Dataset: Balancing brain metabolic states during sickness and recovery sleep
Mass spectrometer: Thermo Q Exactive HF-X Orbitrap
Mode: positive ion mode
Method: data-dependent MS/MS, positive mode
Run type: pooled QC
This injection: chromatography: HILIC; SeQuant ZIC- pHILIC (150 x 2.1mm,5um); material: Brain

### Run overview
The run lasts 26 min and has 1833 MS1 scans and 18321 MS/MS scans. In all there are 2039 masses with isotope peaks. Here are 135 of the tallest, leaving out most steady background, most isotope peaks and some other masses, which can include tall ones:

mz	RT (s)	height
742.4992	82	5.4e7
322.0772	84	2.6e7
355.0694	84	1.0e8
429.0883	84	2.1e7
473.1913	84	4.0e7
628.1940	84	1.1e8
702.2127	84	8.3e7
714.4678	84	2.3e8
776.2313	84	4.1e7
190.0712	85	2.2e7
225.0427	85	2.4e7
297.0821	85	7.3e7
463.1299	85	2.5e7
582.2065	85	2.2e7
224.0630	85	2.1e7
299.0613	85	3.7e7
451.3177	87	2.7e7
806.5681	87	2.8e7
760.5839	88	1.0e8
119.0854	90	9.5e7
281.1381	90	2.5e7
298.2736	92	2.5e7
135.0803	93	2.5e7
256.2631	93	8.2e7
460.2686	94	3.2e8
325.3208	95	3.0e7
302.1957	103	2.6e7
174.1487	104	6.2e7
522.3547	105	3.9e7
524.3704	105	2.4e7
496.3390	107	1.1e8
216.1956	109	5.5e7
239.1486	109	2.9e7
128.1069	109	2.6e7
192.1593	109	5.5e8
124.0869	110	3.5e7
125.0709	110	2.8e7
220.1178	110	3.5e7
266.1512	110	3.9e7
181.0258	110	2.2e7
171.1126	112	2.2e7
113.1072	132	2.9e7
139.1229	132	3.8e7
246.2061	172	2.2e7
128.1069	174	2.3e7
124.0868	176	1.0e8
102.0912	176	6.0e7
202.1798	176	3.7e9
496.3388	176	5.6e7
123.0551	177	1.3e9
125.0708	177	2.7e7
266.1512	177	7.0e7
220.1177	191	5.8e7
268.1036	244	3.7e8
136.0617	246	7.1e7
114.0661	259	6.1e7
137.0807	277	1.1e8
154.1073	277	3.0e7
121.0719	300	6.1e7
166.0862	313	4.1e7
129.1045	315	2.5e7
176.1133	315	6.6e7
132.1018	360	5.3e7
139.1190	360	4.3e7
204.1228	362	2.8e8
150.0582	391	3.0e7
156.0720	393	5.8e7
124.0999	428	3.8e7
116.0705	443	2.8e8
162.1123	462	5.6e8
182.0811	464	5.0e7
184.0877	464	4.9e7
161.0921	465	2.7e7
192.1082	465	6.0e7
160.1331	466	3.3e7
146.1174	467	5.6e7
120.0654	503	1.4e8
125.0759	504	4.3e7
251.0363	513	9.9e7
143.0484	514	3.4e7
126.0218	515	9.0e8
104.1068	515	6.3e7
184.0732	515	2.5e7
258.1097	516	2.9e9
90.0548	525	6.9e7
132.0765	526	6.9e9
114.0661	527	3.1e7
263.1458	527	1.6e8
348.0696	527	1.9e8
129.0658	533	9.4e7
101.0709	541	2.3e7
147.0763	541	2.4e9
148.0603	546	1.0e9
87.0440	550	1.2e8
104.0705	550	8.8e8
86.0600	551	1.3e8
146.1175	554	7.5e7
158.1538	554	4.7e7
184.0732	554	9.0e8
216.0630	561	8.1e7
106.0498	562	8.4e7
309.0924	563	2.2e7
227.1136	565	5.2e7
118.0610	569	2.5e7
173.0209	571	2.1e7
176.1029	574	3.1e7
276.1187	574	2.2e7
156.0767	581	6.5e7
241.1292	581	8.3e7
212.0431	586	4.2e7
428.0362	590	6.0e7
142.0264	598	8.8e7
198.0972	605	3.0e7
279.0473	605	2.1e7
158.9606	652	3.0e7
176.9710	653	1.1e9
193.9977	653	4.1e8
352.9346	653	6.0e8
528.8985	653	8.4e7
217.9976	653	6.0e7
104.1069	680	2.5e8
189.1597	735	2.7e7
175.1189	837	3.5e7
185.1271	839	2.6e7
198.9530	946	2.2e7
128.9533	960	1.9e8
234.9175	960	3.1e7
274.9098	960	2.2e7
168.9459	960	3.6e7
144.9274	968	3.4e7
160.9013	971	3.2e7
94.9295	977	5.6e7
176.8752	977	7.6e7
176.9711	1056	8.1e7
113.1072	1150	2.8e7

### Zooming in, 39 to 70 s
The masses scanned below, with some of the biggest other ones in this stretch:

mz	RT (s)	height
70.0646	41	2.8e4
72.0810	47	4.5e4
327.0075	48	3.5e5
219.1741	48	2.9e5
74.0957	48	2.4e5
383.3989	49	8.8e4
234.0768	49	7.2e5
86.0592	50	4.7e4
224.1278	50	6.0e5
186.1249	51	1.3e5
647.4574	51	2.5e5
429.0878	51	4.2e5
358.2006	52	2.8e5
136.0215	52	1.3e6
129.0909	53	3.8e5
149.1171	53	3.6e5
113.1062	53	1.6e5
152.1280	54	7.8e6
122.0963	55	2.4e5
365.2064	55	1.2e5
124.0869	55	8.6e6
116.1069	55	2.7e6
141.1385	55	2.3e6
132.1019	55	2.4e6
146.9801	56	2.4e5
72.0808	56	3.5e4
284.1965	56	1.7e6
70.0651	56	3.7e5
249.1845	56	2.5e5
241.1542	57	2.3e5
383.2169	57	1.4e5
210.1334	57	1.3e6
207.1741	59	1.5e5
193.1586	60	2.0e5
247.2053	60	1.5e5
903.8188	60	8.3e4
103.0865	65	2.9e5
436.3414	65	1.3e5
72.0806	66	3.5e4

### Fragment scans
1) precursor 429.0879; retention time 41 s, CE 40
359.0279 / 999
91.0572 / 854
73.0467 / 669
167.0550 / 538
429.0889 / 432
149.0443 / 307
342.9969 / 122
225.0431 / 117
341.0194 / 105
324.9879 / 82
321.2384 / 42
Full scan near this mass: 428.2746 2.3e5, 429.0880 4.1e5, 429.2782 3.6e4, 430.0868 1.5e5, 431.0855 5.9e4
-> Likely siloxane background ion.

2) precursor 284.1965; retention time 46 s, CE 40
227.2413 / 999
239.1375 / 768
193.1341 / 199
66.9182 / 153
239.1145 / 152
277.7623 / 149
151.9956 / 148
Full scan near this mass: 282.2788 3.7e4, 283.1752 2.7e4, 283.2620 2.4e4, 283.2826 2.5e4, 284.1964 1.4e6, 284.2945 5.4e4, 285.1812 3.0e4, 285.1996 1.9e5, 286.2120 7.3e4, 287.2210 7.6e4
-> Losses from the precursor: C2H7N to 239.1375, C3H9NO2 to 193.1341.

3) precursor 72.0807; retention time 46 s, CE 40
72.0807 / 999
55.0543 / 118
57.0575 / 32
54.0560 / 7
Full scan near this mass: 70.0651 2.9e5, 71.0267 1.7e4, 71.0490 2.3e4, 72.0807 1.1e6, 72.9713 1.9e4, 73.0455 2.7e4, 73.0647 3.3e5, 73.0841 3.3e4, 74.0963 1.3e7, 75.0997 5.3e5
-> The ion is C4H10N+.
Peak assignments:
  72.0807 C4H10N+ precursor
  55.0543 C4H7+ (NH3 lost)

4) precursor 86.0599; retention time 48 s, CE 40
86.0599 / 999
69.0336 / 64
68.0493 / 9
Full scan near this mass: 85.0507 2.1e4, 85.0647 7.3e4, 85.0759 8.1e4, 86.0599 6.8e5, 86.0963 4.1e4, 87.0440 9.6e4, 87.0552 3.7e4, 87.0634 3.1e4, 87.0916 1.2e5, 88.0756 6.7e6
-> The ion is C4H8NO+. Possibly formed in the source.
Peak assignments:
  86.0599 C4H8NO+ precursor
  69.0336 C4H5O+ (NH3 lost)
  68.0493 C4H6N+ (H2O lost)

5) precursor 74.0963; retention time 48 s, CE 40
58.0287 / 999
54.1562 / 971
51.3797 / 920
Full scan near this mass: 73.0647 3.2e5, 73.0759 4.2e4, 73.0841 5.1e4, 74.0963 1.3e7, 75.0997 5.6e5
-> The ion is C4H12N+. Possibly formed in the source. Some main peaks are unassigned, so the spectrum may be mixed.

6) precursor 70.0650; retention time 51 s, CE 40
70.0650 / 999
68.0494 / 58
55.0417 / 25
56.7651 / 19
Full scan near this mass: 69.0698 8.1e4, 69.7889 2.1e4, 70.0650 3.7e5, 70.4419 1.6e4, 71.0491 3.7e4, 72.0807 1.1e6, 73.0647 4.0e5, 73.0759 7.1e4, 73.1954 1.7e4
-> The ion is C4H8N+.

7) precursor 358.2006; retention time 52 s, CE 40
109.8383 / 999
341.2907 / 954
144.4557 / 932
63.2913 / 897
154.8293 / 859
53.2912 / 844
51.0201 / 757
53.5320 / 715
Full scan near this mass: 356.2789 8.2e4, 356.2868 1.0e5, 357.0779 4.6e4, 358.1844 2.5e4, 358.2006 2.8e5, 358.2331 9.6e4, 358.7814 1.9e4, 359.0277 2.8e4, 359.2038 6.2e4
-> Ion formula probably C21H28NO4+. Some main peaks are unassigned, so the spectrum may be mixed.

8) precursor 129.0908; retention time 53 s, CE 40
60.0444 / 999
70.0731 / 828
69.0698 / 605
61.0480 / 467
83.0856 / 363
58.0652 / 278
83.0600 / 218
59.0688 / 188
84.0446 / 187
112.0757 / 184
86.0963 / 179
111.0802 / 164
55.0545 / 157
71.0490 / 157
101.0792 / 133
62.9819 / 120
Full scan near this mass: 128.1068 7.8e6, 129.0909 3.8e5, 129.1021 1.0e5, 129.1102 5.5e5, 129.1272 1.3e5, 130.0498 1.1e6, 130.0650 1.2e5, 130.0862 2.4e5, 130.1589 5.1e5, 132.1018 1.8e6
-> Losses from the precursor: CH2O2 to 83.0856, C2H4O2 to 69.0698. By mass alone: 111.0802 C7H11O+, 84.0446 C4H6NO+, 83.0856 C6H11+, 83.0600 C4H7N2+, 71.0490 C4H7O+, 69.0698 C5H9+, 60.0444 C2H6NO+, 58.0652 C3H8N+, 55.0545 C4H7+. Often a marker: 84.0446 (glutamate or glutamine fragment); isomers are possible. The spectrum may be mixed.

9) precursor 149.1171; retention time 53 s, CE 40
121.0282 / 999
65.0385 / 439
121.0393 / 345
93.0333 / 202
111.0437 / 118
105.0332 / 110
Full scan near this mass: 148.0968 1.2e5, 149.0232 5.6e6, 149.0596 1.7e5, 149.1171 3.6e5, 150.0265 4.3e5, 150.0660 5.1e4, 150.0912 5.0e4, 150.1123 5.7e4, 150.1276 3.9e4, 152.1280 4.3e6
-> Ion formula probably C7H17O3+. The spectrum may be mixed.

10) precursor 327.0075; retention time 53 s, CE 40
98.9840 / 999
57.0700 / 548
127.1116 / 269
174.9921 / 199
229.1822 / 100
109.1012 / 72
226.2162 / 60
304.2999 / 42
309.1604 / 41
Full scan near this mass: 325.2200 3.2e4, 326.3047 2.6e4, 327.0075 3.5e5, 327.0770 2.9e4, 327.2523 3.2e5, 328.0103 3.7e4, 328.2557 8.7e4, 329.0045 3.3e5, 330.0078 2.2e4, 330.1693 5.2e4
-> Ion formula probably C9H19Cl3O4P+. The spectrum may be mixed.
Peak assignments:
  127.1116 C8H15O+
  109.1012 C8H13+
  57.0700 C4H9+

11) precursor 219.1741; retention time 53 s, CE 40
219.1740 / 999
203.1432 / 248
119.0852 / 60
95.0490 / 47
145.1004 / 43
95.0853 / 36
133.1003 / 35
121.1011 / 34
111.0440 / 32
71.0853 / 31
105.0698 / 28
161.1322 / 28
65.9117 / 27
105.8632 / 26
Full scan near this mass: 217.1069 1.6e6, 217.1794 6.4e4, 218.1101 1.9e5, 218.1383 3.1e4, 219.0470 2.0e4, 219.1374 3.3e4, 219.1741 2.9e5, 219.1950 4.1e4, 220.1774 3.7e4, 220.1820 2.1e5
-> The ion is C15H23O+.
Peak assignments:
  219.1740 C15H23O+ precursor
  203.1432 C14H19O+ (CH4 lost)
  161.1322 C12H17+ (C3H6O lost)
  145.1004 C11H13+ (C4H10O lost)
  133.1003 C10H13+ (C5H10O lost)
  121.1011 C9H13+ (C6H10O lost)
  119.0852 C9H11+
  105.0698 C8H9+
  95.0853 C7H11+
  95.0490 C6H7O+
  71.0853 C5H11+

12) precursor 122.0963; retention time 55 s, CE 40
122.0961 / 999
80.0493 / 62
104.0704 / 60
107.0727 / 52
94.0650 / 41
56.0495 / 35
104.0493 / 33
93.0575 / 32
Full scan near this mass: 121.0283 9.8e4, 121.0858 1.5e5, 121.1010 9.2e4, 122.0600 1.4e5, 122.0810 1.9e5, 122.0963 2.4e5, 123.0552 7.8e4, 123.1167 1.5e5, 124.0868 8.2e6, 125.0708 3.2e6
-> Ion C8H12N+, likely [M+H]+ of C8H11N; structure open.
Peak assignments:
  122.0961 C8H12N+ precursor
  107.0727 C7H9N+•
  94.0650 C6H8N+ (C2H4 lost)
  93.0575 C6H7N+•
  80.0493 C5H6N+ (C3H6 lost)
  56.0495 C3H6N+ (C5H6 lost)
Structure candidates for C8H11N [M+H]+, most likely first:
  5-Ethyl-2-methylpyridine, CCc1ccc(C)nc1, p=4%
  4-Propylpyridine, CCCc1ccncc1, p=4%
  Propylpyridine, CCCc1ccccn1, p=4%
  N-ethylaniline, CCNc1ccccc1, p=4%
  3-Propylpyridine, CCCc1cccnc1, p=4%
  not listed, p=80%

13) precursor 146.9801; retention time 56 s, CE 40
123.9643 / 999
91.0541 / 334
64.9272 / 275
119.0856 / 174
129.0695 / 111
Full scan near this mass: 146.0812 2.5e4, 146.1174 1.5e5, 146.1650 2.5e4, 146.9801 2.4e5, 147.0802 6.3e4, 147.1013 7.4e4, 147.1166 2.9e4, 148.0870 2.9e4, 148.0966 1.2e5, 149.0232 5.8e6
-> Unknown.

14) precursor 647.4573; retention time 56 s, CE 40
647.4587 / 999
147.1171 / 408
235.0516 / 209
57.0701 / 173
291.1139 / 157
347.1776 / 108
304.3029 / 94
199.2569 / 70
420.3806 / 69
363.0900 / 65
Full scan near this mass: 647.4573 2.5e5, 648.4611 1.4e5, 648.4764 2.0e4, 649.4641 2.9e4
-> Ion C42H64O3P+, likely [M+H]+ of C42H63O3P; structure open.
Peak assignments:
  647.4587 C42H64O3P+ precursor
  347.1776 C20H28O3P+
  291.1139 C16H20O3P+
  235.0516 C12H12O3P+
  147.1171 C11H15+
  57.0701 C4H9+
Structure candidates for C42H63O3P [M+H]+, most likely first:
  Irgafos 168, CC(C)(C)c1ccc(OP(Oc2ccc(C(C)(C)C)cc2C(C)(C)C)Oc2ccc(C(C)(C)C)cc2C(C)(C)C)c(C(C)(C)C)c1, p=29%
  tris(3,5-ditert-butylphenyl) phosphite, CC(C)(C)c1cc(OP(Oc2cc(C(C)(C)C)cc(C(C)(C)C)c2)Oc2cc(C(C)(C)C)cc(C(C)(C)C)c2)cc(C(C)(C)C)c1, p=14%
  tris(2,3-ditert-butylphenyl) phosphite, CC(C)(C)c1cccc(OP(Oc2cccc(C(C)(C)C)c2C(C)(C)C)Oc2cccc(C(C)(C)C)c2C(C)(C)C)c1C(C)(C)C, p=6%
  tris(2,5-ditert-butylphenyl) phosphite, CC(C)(C)c1ccc(C(C)(C)C)c(OP(Oc2cc(C(C)(C)C)ccc2C(C)(C)C)Oc2cc(C(C)(C)C)ccc2C(C)(C)C)c1, p=5%
  tris(2,6-ditert-butylphenyl) phosphite, CC(C)(C)c1cccc(C(C)(C)C)c1OP(Oc1c(C(C)(C)C)cccc1C(C)(C)C)Oc1c(C(C)(C)C)cccc1C(C)(C)C, p=4%
  not listed, p=42%

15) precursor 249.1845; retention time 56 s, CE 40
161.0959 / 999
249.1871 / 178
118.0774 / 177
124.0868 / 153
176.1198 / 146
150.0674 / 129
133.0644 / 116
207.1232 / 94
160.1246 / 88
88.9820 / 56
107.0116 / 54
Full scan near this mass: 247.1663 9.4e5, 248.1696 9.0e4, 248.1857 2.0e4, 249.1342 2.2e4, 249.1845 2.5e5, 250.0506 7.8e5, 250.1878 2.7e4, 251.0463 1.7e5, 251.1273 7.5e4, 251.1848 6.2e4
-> Ion C16H25O2+, likely [M+H]+ of C16H24O2; structure open.
Peak assignments:
  249.1871 C16H25O2+ precursor
  176.1198 C12H16O+•
  161.0959 C11H13O+ (C5H12O lost)
  150.0674 C9H10O2+•
  133.0644 C9H9O+
  118.0774 C9H10+•

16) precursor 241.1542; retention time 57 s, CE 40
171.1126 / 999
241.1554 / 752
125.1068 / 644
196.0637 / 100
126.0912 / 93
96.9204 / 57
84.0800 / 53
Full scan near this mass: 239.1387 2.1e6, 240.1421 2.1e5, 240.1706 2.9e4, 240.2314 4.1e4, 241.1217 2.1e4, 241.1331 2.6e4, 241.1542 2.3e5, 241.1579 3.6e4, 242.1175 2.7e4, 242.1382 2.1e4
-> The ion is C12H21N2O3+. Class: Carboxylic acids and derivatives.
Peak assignments:
  241.1554 C12H21N2O3+ precursor
  171.1126 C8H15N2O2+ (C4H6O lost)
  126.0912 C7H12NO+
  125.1068 C7H13N2+
  84.0800 C5H10N+

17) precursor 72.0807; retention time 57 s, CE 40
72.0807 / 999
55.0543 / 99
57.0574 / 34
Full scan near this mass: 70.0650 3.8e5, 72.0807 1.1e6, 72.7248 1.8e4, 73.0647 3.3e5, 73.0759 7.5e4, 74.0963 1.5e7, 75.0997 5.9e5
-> Ion C4H10N+, likely [M+H]+ of C4H9N; structure open.
Peak assignments:
  72.0807 C4H10N+ precursor
  55.0543 C4H7+ (NH3 lost)
Structure candidates, most likely first:
  Pyrrolidine, C1CCNC1 as [M+H]+, p=12%
  1-amino-2-methylpropan-2-ol, CC(C)(O)CN as [M+H-H2O]+, p=5%
  not listed, p=83%

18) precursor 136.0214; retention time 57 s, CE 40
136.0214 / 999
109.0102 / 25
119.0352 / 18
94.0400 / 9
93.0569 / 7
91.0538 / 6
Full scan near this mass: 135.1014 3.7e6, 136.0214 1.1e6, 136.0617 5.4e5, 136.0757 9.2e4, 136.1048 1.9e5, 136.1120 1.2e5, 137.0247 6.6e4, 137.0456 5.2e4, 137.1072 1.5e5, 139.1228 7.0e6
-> Ion formula probably C7H6NS+.

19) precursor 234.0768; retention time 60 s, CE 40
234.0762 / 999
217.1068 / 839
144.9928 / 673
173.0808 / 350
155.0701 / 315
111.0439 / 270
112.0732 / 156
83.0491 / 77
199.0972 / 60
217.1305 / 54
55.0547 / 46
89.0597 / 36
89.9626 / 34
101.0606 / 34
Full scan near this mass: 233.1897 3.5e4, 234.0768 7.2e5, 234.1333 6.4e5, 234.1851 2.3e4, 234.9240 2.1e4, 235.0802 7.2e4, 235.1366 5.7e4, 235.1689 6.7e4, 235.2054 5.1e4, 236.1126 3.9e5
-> Ion formula probably C7H17NNaO4S+.

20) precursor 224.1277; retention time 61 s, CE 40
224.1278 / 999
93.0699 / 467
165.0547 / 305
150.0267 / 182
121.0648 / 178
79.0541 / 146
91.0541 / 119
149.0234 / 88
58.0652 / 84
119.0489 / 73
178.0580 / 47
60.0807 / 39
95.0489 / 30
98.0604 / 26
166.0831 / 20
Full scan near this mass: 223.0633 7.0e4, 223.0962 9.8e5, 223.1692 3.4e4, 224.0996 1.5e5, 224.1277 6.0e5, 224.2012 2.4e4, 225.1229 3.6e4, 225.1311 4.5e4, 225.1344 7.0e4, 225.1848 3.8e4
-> The ion is C12H18NO3+.
Peak assignments:
  224.1278 C12H18NO3+ precursor
  165.0547 C9H9O3+ (C3H9N lost)
  121.0648 C8H9O+
  119.0489 C8H7O+
  98.0604 C5H8NO+
  95.0489 C6H7O+
  93.0699 C7H9+
  91.0541 C7H7+
  79.0541 C6H7+
  60.0807 C3H10N+
  58.0652 C3H8N+
Structure candidates for C12H18NO3 [M]+, most likely first:
  tyrosine betaine, C[N+](C)(C)C(Cc1ccc(O)cc1)C(=O)O, p=10%
  C[N+](C)(C)CC(OC(=O)O)c1ccccc1 (in silico), p=5%
  not listed, p=85%

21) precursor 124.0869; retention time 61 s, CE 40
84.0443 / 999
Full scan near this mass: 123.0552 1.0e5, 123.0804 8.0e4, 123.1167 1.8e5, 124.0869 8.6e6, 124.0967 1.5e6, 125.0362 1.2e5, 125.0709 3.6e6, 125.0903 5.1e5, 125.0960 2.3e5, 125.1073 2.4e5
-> Ion formula probably C6H10N3+. Some main peaks are unassigned, so the spectrum may be mixed.

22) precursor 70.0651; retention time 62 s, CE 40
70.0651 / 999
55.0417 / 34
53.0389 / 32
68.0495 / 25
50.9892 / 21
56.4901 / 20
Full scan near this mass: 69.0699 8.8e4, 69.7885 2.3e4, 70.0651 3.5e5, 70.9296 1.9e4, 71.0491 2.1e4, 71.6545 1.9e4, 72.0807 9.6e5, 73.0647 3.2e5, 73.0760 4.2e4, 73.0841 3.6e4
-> Ion C4H8N+, likely [M+H]+ of C4H7N; structure open.
Peak assignments:
  70.0651 C4H8N+ precursor
  53.0389 C4H5+ (NH3 lost)
Structure candidates for C4H7N [M+H]+, most likely first:
  2-methylcycloprop-2-en-1-amine, CC1=CC1N, p=23%
  2-methylcyclopropen-1-amine, CC1=C(N)C1, p=9%
  3-methylcyclopropen-1-amine, CC1C=C1N, p=8%
  not listed, p=60%

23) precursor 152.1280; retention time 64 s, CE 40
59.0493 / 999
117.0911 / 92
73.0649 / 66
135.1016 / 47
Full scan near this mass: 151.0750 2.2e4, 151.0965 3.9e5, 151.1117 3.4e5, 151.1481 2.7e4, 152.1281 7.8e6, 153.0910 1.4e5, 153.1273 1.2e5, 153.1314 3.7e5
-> Ion C6H18NO3+, likely [M+NH4]+ of C6H14O3; structure open. Class: Organooxygen compounds.
Peak assignments:
  135.1016 C6H15O3+ (NH3 lost)
  117.0911 C6H13O2+ (H2O + NH3 lost)
  73.0649 C4H9O+
  59.0493 C3H7O+

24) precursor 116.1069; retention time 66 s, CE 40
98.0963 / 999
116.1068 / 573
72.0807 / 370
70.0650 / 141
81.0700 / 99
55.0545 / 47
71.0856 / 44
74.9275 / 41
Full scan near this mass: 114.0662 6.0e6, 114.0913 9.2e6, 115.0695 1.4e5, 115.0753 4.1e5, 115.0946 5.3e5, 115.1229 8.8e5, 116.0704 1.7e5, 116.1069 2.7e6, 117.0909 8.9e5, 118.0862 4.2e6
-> The ion is C6H14NO+.
Peak assignments:
  116.1068 C6H14NO+ precursor
  98.0963 C6H12N+ (H2O lost)
  81.0700 C6H9+ (H2O + NH3 lost)
  72.0807 C4H10N+ (C2H4O lost)
  71.0856 C5H11+ (CH3NO lost)
  70.0650 C4H8N+ (C2H6O lost)
  55.0545 C4H7+ (C2H7NO lost)

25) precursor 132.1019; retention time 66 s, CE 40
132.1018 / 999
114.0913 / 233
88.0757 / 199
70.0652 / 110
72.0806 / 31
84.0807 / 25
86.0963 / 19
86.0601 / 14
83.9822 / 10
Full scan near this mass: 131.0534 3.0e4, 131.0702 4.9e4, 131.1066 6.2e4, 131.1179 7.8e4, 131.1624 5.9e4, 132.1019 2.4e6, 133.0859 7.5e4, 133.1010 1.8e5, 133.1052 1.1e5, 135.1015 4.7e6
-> Formula C6H13NO2, ion [M+H]+. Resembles 4-(2-Hydroxyethyl)morpholine (OCCN1CCOCC1) but not peak for peak; possibly an isomer.
Peak assignments:
  132.1018 C6H14NO2+ precursor
  114.0913 C6H12NO+ (H2O lost)
  88.0757 C4H10NO+ (C2H4O lost)
  86.0963 C5H12N+ (CH2O2 lost)
  84.0807 C5H10N+ (CH4O2 lost)
  70.0652 C4H8N+ (C2H6O2 lost)

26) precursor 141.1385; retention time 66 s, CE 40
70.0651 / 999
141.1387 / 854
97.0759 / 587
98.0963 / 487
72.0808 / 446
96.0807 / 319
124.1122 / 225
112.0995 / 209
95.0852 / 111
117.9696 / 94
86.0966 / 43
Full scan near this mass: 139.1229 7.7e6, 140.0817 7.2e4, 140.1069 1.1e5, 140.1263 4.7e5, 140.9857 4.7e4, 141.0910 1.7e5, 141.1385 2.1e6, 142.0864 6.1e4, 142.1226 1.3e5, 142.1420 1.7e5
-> The ion is C8H17N2+.
Peak assignments:
  141.1387 C8H17N2+ precursor
  124.1122 C8H14N+ (NH3 lost)
  98.0963 C6H12N+ (C2H5N lost)
  97.0759 C5H9N2+ (C3H8 lost)
  96.0807 C6H10N+ (C2H7N lost)
  95.0852 C7H11+ (CH6N2 lost)
  86.0966 C5H12N+ (C3H5N lost)
  72.0808 C4H10N+ (C4H7N lost)
  70.0651 C4H8N+ (C4H9N lost)

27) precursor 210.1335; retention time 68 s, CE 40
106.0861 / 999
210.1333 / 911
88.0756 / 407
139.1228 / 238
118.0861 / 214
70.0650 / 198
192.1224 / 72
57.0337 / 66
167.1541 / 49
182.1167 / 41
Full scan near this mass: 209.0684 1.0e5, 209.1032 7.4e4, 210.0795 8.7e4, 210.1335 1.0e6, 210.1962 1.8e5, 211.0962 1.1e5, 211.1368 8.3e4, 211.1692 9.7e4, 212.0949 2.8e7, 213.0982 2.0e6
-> Likely bis-tris, OCCN(CCO)C(CO)(CO)CO or a close isomer (C8H19NO5, [M+H]+). Class: Organonitrogen compounds.
Peak assignments:
  210.1333 C8H20NO5+ precursor
  192.1224 C8H18NO4+ (H2O lost)
  118.0861 C5H12NO2+ (C3H8O3 lost)
  106.0861 C4H12NO2+
  88.0756 C4H10NO+
  70.0650 C4H8N+
  57.0337 C3H5O+
Structure candidates for C8H19NO5 [M+H]+, most likely first:
  bis-tris, OCCN(CCO)C(CO)(CO)CO, p=44%
  not listed, p=56%

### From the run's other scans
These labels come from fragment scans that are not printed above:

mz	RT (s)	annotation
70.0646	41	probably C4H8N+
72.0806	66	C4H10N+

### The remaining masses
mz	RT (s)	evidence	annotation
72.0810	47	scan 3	C4H10N+
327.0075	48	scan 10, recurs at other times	tentatively C9H19Cl3O4P+ (the spectrum may be mixed) (perhaps background, or a peak's tail)
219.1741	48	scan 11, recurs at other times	C15H23O+ (perhaps background, or a peak's tail)
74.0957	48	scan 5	probably C4H12N+ (the spectrum may be mixed)
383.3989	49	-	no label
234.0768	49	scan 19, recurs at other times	tentatively C7H17NNaO4S+ (perhaps background, or a peak's tail)
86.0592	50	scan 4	C4H8NO+
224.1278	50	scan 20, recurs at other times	C12H18NO3+ (perhaps background, or a peak's tail)
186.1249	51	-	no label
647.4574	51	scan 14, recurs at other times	probably C42H63O3P [M+H]+ (perhaps background, or a peak's tail)
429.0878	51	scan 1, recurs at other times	probably a siloxane background ion (perhaps background, or a peak's tail)
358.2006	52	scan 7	tentatively C21H28NO4+ (the spectrum may be mixed)
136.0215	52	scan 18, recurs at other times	tentatively C7H6NS+ (perhaps background, or a peak's tail)
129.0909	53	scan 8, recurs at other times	no label (perhaps background, or a peak's tail)
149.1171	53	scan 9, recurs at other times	tentatively C7H17O3+ (the spectrum may be mixed) (perhaps background, or a peak's tail)
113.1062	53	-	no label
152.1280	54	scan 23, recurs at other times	probably C6H14O3 [M+NH4]+ (perhaps background, or a peak's tail)
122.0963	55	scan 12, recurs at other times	probably C8H11N [M+H]+ (perhaps background, or a peak's tail)
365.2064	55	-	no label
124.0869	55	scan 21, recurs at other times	tentatively C6H10N3+ (the spectrum may be mixed) (perhaps background, or a peak's tail)
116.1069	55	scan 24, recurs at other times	C6H14NO+ (perhaps background, or a peak's tail)
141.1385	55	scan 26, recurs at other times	C8H17N2+ (perhaps background, or a peak's tail)
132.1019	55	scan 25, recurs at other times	tentatively 4-(2-Hydroxyethyl)morpholine or an isomer, C6H13NO2 [M+H]+, usually a lab contaminant (perhaps background, or a peak's tail)
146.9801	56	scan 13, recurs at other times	no label (perhaps background, or a peak's tail)
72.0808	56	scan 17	probably C4H9N [M+H]+
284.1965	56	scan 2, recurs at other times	no label (perhaps background, or a peak's tail)
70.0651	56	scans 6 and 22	probably C4H7N [M+H]+
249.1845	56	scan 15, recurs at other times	probably C16H24O2 [M+H]+ (perhaps background, or a peak's tail)
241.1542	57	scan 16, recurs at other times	C12H21N2O3+ (perhaps background, or a peak's tail)
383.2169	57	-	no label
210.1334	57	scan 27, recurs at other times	likely bis-tris or an isomer, C8H19NO5 [M+H]+, usually a lab contaminant (perhaps background, or a peak's tail)
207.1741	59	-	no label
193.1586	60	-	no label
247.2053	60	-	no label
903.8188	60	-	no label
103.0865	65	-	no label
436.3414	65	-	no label